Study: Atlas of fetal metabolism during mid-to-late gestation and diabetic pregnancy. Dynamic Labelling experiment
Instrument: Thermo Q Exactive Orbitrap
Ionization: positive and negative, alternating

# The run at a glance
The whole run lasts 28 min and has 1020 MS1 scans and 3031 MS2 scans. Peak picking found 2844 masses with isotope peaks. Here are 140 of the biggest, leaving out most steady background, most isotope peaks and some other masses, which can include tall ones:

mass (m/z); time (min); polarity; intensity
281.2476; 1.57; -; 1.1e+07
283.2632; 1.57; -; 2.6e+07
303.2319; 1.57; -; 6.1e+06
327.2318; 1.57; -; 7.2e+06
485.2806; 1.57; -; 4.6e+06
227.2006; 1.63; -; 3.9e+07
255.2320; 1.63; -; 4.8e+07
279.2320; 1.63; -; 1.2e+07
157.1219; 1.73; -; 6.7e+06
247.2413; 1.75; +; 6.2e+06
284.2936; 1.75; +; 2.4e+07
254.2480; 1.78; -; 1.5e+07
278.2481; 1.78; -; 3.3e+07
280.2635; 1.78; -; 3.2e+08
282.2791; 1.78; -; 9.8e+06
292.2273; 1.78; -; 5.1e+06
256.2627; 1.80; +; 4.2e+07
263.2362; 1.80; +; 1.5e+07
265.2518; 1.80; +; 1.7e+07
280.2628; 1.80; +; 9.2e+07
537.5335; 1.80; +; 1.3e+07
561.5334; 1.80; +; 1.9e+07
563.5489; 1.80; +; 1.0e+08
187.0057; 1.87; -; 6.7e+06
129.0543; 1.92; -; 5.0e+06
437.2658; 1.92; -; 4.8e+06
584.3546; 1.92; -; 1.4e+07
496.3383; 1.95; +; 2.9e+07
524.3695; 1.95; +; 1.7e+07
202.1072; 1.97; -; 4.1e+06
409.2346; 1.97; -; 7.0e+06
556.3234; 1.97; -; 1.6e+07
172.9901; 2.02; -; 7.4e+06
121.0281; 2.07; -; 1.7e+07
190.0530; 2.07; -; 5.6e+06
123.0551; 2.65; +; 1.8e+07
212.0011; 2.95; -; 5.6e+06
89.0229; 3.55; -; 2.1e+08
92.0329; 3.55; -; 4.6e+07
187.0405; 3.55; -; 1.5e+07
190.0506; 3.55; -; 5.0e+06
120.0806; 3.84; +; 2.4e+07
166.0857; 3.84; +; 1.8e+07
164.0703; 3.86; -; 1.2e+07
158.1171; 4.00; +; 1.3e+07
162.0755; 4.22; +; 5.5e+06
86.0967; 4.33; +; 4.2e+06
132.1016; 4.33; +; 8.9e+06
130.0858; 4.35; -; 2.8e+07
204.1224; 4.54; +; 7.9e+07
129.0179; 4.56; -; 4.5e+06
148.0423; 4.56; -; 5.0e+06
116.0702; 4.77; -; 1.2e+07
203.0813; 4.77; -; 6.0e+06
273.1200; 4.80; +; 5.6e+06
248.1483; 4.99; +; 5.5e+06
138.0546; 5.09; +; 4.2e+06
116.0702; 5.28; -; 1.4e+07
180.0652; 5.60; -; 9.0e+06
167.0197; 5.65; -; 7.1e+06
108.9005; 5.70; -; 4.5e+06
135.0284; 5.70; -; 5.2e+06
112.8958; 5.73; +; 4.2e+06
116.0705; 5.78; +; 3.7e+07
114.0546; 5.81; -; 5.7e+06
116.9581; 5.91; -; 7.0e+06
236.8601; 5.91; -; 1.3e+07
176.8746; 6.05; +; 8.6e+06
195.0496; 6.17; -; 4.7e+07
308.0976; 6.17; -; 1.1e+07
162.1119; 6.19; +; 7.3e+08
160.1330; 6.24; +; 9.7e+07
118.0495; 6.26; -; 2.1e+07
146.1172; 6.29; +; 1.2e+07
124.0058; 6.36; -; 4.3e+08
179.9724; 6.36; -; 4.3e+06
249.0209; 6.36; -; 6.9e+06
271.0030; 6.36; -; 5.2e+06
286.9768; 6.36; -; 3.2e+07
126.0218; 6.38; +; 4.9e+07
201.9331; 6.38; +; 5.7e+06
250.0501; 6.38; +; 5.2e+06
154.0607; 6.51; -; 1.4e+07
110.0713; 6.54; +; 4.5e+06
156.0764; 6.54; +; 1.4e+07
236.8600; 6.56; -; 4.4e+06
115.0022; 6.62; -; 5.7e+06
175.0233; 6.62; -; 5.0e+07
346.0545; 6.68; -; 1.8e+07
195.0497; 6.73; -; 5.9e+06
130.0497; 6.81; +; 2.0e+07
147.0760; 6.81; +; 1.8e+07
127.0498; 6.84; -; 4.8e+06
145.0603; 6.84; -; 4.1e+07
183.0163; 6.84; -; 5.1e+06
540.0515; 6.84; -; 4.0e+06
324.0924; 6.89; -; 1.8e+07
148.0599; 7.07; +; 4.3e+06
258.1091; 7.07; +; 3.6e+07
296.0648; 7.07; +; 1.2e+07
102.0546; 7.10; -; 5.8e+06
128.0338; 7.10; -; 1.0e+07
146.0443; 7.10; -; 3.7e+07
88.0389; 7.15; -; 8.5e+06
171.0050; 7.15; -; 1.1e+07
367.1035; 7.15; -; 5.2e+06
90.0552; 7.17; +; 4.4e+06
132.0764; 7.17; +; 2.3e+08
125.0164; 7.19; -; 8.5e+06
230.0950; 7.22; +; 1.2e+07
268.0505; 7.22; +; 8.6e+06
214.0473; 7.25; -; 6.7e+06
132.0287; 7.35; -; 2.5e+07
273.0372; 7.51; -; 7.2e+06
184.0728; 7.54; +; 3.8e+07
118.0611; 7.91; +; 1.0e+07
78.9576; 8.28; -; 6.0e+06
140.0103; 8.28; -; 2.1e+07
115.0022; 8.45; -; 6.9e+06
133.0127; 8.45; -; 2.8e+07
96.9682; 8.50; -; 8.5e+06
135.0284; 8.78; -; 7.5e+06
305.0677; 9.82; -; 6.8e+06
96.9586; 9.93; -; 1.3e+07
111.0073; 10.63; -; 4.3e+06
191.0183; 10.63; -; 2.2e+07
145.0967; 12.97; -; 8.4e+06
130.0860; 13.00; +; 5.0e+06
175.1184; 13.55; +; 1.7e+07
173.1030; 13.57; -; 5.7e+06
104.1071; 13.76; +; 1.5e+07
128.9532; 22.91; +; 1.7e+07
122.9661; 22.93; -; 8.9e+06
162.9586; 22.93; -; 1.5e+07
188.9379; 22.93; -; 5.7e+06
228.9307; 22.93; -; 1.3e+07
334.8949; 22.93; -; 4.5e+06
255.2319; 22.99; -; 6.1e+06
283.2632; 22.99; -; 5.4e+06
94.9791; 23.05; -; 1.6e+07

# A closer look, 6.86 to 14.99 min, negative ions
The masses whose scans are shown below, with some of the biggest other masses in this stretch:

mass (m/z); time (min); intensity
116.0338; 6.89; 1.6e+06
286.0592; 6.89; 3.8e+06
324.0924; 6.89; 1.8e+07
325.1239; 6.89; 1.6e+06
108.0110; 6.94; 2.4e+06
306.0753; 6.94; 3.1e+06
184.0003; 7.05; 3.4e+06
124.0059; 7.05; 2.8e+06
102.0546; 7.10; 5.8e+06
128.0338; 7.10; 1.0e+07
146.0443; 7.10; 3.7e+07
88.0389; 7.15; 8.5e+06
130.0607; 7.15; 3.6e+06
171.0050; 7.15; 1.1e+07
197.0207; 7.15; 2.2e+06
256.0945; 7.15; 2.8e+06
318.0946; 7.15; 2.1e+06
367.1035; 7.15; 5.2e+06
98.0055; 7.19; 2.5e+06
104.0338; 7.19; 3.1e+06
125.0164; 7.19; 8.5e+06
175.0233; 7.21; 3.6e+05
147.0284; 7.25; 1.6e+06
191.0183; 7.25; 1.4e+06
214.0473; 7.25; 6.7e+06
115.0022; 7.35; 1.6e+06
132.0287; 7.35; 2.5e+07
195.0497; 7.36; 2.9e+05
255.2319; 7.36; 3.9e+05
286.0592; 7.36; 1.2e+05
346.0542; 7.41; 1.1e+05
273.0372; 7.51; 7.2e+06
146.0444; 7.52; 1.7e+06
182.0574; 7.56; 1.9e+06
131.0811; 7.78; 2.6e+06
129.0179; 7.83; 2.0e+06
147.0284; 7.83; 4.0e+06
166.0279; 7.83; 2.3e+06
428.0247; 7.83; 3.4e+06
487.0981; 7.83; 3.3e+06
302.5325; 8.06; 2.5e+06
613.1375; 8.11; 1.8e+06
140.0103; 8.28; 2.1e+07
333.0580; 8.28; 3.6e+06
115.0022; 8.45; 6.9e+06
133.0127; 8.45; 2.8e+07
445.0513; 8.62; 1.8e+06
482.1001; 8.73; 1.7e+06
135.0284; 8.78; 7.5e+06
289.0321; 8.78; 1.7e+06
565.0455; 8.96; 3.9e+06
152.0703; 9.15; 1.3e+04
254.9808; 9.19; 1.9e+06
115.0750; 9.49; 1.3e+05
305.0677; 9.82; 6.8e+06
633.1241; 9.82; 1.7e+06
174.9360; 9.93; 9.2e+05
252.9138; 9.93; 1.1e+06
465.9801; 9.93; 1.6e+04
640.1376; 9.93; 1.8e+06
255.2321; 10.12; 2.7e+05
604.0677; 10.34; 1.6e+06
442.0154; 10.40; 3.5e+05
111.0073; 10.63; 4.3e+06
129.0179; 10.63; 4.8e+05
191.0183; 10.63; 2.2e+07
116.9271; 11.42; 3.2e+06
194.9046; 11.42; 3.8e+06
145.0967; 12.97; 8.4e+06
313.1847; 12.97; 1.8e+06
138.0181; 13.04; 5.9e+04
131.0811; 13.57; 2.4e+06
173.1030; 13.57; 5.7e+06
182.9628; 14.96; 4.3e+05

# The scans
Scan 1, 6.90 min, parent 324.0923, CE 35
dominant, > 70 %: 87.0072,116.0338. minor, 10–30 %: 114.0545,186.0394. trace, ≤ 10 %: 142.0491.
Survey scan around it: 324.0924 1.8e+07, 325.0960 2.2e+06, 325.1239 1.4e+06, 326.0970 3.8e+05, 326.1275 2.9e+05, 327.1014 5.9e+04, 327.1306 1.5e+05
Tentatively N-Glycolylneuraminic acid, O=C(CO)NC1C(O)CC(O)(C(=O)O)OC1C(O)C(O)CO (C11H19NO10, [M-H]-).

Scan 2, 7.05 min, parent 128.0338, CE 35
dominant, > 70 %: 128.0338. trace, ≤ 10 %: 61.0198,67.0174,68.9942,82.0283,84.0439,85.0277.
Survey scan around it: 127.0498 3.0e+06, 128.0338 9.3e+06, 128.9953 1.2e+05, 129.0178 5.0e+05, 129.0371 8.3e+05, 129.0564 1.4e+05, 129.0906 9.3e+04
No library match. Formula: undetermined. Mass differences fit HNCO to 85.0277, CO2 to 84.0439, CH2O2 to 82.0283.

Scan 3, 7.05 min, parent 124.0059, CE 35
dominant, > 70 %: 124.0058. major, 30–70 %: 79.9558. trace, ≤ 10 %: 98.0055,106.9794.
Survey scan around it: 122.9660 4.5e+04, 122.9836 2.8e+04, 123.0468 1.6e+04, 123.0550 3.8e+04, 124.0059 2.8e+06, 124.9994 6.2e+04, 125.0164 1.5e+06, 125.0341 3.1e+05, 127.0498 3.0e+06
Likely inorganic or metal-containing ion. Confidence 0.80.

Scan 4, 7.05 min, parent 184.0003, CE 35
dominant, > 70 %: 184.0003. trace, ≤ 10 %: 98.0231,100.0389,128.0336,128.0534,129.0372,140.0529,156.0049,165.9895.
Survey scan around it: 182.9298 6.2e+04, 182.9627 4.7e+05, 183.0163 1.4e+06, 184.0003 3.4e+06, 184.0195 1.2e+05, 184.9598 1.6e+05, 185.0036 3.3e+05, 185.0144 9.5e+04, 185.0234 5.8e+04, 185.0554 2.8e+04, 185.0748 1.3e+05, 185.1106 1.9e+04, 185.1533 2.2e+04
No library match. Formula: undetermined. Mass differences fit H2O to 165.9895, CO to 156.0049.

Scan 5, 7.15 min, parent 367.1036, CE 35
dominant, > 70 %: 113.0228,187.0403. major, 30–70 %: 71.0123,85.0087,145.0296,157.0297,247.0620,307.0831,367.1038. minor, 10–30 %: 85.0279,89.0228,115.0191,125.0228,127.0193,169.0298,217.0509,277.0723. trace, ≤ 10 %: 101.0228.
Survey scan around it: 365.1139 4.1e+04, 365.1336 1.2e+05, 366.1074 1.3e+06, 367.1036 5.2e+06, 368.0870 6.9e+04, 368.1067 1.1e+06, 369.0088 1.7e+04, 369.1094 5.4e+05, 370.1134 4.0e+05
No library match. Formula candidates: C18H15N4O5-, score 0.50. Mass differences fit C2H4O2 to 307.0831, C6H12O6 to 187.0403.

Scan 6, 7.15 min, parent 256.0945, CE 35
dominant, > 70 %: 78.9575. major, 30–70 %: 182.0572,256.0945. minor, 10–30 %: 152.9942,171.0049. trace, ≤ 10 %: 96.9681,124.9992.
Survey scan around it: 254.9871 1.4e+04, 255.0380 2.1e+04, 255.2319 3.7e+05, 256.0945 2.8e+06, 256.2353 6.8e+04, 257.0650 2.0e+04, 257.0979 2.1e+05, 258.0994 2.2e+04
Ion formula C8H19NO6P-; adduct and structure open. Much of the strong signal is not assigned to this ion.

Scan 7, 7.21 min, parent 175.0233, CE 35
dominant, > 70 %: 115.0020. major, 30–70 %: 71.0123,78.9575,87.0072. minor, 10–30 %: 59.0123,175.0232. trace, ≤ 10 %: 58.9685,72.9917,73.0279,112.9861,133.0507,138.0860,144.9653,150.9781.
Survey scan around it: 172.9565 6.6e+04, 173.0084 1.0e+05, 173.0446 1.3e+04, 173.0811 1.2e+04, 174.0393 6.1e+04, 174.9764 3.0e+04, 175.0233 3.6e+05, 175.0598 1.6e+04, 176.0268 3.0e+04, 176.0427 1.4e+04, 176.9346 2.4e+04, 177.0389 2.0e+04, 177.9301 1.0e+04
Best ion formula, uncertain: C6H7O6-. This spectrum alone may not be enough to confirm it. Much of the strong signal is not assigned to this ion.

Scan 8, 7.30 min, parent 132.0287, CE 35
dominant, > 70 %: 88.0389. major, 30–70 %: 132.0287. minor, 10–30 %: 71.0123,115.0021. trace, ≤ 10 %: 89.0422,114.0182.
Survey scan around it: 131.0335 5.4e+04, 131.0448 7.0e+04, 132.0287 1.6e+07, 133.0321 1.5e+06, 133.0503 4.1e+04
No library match. Formula: undetermined. Mass differences fit NH3 to 115.0021, CO2 to 88.0389.

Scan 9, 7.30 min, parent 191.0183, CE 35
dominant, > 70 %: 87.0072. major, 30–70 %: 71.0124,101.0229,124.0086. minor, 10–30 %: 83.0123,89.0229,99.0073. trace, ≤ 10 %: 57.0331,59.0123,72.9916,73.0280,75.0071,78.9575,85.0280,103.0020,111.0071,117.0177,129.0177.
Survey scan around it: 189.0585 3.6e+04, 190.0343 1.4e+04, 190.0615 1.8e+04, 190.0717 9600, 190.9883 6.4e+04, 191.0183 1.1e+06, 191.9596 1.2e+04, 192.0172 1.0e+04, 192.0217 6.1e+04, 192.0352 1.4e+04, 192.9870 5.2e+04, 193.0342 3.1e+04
C6H7O7-; most likely C6H8O7 as [M-H]-. No structure assigned. Much of the strong signal is not assigned to this ion.

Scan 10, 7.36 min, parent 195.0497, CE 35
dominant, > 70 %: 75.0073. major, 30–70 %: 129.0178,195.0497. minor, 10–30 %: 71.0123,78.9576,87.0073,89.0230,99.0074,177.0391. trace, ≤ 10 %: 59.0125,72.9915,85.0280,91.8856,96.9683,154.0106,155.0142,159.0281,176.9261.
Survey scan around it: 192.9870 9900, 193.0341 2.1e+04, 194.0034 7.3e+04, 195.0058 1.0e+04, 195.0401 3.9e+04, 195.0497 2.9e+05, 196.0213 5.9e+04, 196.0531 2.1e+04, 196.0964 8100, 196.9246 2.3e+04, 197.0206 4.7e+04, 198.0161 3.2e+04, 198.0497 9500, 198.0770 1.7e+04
Ion formula C6H11O7-; adduct and structure open. This scan alone may not settle the call. Much of the strong signal is not assigned to this ion.

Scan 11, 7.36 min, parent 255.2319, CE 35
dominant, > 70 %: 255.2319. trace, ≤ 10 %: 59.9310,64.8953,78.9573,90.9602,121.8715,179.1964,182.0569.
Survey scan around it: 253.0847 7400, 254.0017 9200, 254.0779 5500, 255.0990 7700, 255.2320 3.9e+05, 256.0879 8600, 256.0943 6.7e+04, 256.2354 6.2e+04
Best ion formula, uncertain: C16H31O2-.

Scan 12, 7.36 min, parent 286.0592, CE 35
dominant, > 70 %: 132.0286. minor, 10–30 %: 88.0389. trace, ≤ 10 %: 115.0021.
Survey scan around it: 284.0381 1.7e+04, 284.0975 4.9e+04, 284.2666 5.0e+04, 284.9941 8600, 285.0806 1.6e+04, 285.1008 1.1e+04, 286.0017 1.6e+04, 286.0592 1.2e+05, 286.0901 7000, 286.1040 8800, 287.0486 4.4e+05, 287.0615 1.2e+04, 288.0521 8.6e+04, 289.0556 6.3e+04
Best ion formula, uncertain: C8H16NO8S-. This scan alone may not settle the call.

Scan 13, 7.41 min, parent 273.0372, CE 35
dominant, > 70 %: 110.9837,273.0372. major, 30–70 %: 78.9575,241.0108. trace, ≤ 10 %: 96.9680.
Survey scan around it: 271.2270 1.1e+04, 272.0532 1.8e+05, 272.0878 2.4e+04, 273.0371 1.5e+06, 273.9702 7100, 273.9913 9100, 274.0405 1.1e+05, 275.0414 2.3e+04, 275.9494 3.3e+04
C7H14O9P-; most likely C7H15O9P as [M-H]-. No structure assigned. Much of the strong signal is not assigned to this ion.

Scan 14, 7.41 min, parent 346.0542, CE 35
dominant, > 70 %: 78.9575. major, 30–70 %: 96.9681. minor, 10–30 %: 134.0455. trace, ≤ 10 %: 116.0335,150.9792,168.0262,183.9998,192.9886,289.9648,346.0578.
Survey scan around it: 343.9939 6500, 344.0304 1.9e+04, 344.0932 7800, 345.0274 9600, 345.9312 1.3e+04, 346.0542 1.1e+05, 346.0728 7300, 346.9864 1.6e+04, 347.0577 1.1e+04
Best ion formula, uncertain: C9H17NO11P-. Another ion of the same compound would help confirm this. Much of the strong signal is not assigned to this ion.

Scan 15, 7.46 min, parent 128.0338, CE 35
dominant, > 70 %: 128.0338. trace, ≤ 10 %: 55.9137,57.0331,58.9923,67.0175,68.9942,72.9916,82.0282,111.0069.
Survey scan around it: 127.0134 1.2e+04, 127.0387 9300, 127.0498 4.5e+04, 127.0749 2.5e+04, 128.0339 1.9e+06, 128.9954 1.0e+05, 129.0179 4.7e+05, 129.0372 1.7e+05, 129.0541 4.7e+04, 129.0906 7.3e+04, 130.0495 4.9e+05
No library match. Formula: undetermined. Mass differences fit NH3 to 111.0069, CH2O2 to 82.0282.

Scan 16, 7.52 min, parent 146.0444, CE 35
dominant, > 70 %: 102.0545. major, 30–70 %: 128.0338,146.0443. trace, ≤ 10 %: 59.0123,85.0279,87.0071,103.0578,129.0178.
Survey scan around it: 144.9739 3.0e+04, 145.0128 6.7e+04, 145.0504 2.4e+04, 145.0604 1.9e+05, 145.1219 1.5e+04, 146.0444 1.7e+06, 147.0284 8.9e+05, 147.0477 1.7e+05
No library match. Formula: undetermined. Mass differences fit H2O to 128.0338, CO2 to 102.0545.

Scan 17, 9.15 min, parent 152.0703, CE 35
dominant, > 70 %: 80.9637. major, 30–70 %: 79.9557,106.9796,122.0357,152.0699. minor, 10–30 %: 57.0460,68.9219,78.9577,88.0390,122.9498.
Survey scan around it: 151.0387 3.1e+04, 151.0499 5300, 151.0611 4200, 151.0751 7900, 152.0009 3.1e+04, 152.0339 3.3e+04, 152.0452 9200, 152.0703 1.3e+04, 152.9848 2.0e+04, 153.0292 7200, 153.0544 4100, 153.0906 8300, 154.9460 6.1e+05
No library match. Formula: undetermined. Small ions: 122.0357 C5H4N3O-, 57.0460 C2H5N2-. The spectrum may be mixed.

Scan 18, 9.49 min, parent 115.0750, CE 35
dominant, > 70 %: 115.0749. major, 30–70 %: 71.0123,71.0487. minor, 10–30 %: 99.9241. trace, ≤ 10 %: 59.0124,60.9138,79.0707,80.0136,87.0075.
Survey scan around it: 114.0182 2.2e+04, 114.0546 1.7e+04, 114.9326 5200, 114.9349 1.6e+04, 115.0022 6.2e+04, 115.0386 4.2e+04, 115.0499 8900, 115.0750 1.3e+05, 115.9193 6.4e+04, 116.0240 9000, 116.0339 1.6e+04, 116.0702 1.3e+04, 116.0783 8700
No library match. Formula: undetermined. The spectrum may be mixed.

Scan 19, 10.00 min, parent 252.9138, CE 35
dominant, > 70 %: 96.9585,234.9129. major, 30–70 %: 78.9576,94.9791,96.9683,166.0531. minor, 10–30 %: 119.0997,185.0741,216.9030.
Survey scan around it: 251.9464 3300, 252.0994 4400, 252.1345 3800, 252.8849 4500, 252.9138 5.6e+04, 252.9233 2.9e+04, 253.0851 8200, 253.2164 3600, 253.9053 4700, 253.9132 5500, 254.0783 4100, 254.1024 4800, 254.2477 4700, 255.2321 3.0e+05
Likely inorganic or metal-containing ion. Confidence 0.80.

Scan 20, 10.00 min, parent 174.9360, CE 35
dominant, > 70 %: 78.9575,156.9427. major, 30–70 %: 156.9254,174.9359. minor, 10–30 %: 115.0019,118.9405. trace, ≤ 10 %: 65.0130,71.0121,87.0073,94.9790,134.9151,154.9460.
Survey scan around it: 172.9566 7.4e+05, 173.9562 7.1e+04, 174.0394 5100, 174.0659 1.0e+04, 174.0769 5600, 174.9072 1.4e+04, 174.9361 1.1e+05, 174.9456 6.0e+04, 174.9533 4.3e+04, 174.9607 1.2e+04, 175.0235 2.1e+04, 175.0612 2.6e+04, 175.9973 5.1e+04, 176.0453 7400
Likely inorganic or metal-containing ion. Confidence 0.80. The spectrum may be mixed.

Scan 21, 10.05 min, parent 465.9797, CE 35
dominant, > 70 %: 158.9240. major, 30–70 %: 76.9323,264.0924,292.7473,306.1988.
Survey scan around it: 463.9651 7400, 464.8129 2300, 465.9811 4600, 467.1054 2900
C9H15N3O13P3-; most likely C9H16N3O13P3 as [M-H]-. No structure assigned. Much of the strong signal is not assigned to this ion.

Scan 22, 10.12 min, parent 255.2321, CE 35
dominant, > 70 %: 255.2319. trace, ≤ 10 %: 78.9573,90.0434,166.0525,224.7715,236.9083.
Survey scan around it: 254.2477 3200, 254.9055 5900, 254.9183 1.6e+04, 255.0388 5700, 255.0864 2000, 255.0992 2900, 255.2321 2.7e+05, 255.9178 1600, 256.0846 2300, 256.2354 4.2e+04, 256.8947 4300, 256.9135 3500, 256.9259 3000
Best ion formula, uncertain: C16H31O2-.

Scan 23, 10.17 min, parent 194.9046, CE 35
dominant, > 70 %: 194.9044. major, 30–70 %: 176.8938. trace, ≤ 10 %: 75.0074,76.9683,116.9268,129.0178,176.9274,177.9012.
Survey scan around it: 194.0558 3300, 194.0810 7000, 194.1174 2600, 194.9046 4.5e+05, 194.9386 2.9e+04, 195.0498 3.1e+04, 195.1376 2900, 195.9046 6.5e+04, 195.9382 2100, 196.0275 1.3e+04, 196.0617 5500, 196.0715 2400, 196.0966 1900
Likely inorganic or metal-containing ion. Confidence 0.80.

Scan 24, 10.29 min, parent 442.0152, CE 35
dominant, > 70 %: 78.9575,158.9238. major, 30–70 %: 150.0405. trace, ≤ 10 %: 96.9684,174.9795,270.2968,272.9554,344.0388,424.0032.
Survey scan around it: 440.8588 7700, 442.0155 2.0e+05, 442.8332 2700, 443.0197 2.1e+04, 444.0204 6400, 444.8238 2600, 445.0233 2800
Likely Guanosine diphosphate, Nc1nc(=O)c2ncn(C3OC(COP(=O)(O)OP(=O)(O)O)C(O)C3O)c2[nH]1 (C10H15N5O11P2, [M-H]-). Much of the strong signal is not assigned to this ion.

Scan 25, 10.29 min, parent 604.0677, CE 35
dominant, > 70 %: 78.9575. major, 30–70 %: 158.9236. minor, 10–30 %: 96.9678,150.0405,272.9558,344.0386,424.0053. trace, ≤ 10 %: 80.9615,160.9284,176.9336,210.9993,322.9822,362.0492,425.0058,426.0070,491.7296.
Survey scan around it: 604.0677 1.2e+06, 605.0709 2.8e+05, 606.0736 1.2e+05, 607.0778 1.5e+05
Ion formula C16H24N5O16P2-; adduct and structure open. This scan alone may not settle the call. Much of the strong signal is not assigned to this ion.

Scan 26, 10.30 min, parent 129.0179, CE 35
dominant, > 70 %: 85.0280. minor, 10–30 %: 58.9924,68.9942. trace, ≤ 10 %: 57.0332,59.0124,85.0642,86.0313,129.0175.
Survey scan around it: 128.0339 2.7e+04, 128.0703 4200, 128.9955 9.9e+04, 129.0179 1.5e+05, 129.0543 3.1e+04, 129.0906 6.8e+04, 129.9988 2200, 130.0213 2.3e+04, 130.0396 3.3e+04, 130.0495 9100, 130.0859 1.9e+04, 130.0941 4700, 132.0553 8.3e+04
Best ion formula, uncertain: C5H5O4-. The spectrum may be mixed.

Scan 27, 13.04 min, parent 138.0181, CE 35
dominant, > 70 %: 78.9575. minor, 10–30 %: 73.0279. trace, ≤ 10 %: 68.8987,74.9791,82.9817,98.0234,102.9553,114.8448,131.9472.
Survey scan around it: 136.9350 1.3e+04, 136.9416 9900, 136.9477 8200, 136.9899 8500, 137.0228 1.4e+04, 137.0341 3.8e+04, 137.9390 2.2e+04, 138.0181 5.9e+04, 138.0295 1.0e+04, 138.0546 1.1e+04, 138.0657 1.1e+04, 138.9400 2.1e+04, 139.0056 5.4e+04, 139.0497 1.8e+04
Likely inorganic or metal-containing ion. Confidence 0.65.

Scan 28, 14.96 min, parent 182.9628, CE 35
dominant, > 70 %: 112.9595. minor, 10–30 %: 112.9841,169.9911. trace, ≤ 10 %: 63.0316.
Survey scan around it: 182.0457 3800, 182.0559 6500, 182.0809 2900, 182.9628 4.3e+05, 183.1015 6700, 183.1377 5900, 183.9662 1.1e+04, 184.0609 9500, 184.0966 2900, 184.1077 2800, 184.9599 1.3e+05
Likely inorganic or metal-containing ion. Confidence 0.65.

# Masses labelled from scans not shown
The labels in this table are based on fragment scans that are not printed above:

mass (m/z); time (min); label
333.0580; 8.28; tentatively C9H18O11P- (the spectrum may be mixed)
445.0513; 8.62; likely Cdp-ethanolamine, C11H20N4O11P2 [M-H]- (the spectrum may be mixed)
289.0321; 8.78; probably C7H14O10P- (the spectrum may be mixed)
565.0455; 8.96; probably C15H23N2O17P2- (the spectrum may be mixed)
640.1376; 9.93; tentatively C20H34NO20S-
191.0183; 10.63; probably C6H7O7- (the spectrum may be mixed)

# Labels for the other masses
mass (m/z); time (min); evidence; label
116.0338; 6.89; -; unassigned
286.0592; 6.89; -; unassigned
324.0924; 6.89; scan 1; tentatively N-Glycolylneuraminic acid, C11H19NO10 [M-H]-
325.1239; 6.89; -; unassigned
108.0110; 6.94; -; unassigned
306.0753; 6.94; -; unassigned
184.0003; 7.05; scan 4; unassigned
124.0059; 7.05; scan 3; probably an inorganic or metal-containing ion
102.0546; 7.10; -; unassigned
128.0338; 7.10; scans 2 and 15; unassigned
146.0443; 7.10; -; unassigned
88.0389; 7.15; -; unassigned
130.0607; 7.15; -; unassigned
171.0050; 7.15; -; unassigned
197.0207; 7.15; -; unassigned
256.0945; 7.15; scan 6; probably C8H19NO6P- (the spectrum may be mixed)
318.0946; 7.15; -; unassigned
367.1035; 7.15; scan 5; unassigned
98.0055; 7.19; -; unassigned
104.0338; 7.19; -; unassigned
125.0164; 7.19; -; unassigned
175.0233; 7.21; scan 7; tentatively C6H7O6- (the spectrum may be mixed)
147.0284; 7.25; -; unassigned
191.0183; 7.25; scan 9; probably C6H8O7 [M-H]- (the spectrum may be mixed)
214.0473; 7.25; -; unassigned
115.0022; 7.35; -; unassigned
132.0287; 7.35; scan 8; unassigned
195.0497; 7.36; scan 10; probably C6H11O7- (the spectrum may be mixed)
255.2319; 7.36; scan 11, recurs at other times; tentatively C16H31O2- (perhaps background, or a peak's tail)
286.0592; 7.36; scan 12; tentatively C8H16NO8S-
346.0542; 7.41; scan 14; tentatively C9H17NO11P- (the spectrum may be mixed)
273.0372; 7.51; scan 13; probably C7H15O9P [M-H]- (the spectrum may be mixed)
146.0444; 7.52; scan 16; unassigned
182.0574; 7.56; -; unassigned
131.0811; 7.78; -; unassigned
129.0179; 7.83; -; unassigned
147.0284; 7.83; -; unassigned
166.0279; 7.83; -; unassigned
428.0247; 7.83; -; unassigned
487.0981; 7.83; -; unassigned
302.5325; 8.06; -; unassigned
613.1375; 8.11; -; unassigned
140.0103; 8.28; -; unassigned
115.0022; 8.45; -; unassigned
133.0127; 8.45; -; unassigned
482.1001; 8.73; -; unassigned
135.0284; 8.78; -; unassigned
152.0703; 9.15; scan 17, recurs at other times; unassigned (perhaps background, or a peak's tail)
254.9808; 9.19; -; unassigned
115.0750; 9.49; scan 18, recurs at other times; unassigned (perhaps background, or a peak's tail)
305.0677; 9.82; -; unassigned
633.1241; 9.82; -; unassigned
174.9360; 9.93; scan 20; probably an inorganic or metal-containing ion
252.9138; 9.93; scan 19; probably an inorganic or metal-containing ion
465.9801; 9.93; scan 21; probably C9H16N3O13P3 [M-H]- (the spectrum may be mixed)
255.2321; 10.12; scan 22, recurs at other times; tentatively C16H31O2- (perhaps background, or a peak's tail)
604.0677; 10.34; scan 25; probably C16H24N5O16P2- (the spectrum may be mixed)
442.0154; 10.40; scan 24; likely Guanosine diphosphate, C10H15N5O11P2 [M-H]- (the spectrum may be mixed)
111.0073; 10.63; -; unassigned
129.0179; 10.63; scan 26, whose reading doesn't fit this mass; unassigned
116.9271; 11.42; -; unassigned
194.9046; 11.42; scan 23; probably an inorganic or metal-containing ion
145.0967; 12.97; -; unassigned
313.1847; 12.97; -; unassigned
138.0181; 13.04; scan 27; probably an inorganic or metal-containing ion
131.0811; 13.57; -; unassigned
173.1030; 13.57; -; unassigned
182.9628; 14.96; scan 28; probably an inorganic or metal-containing ion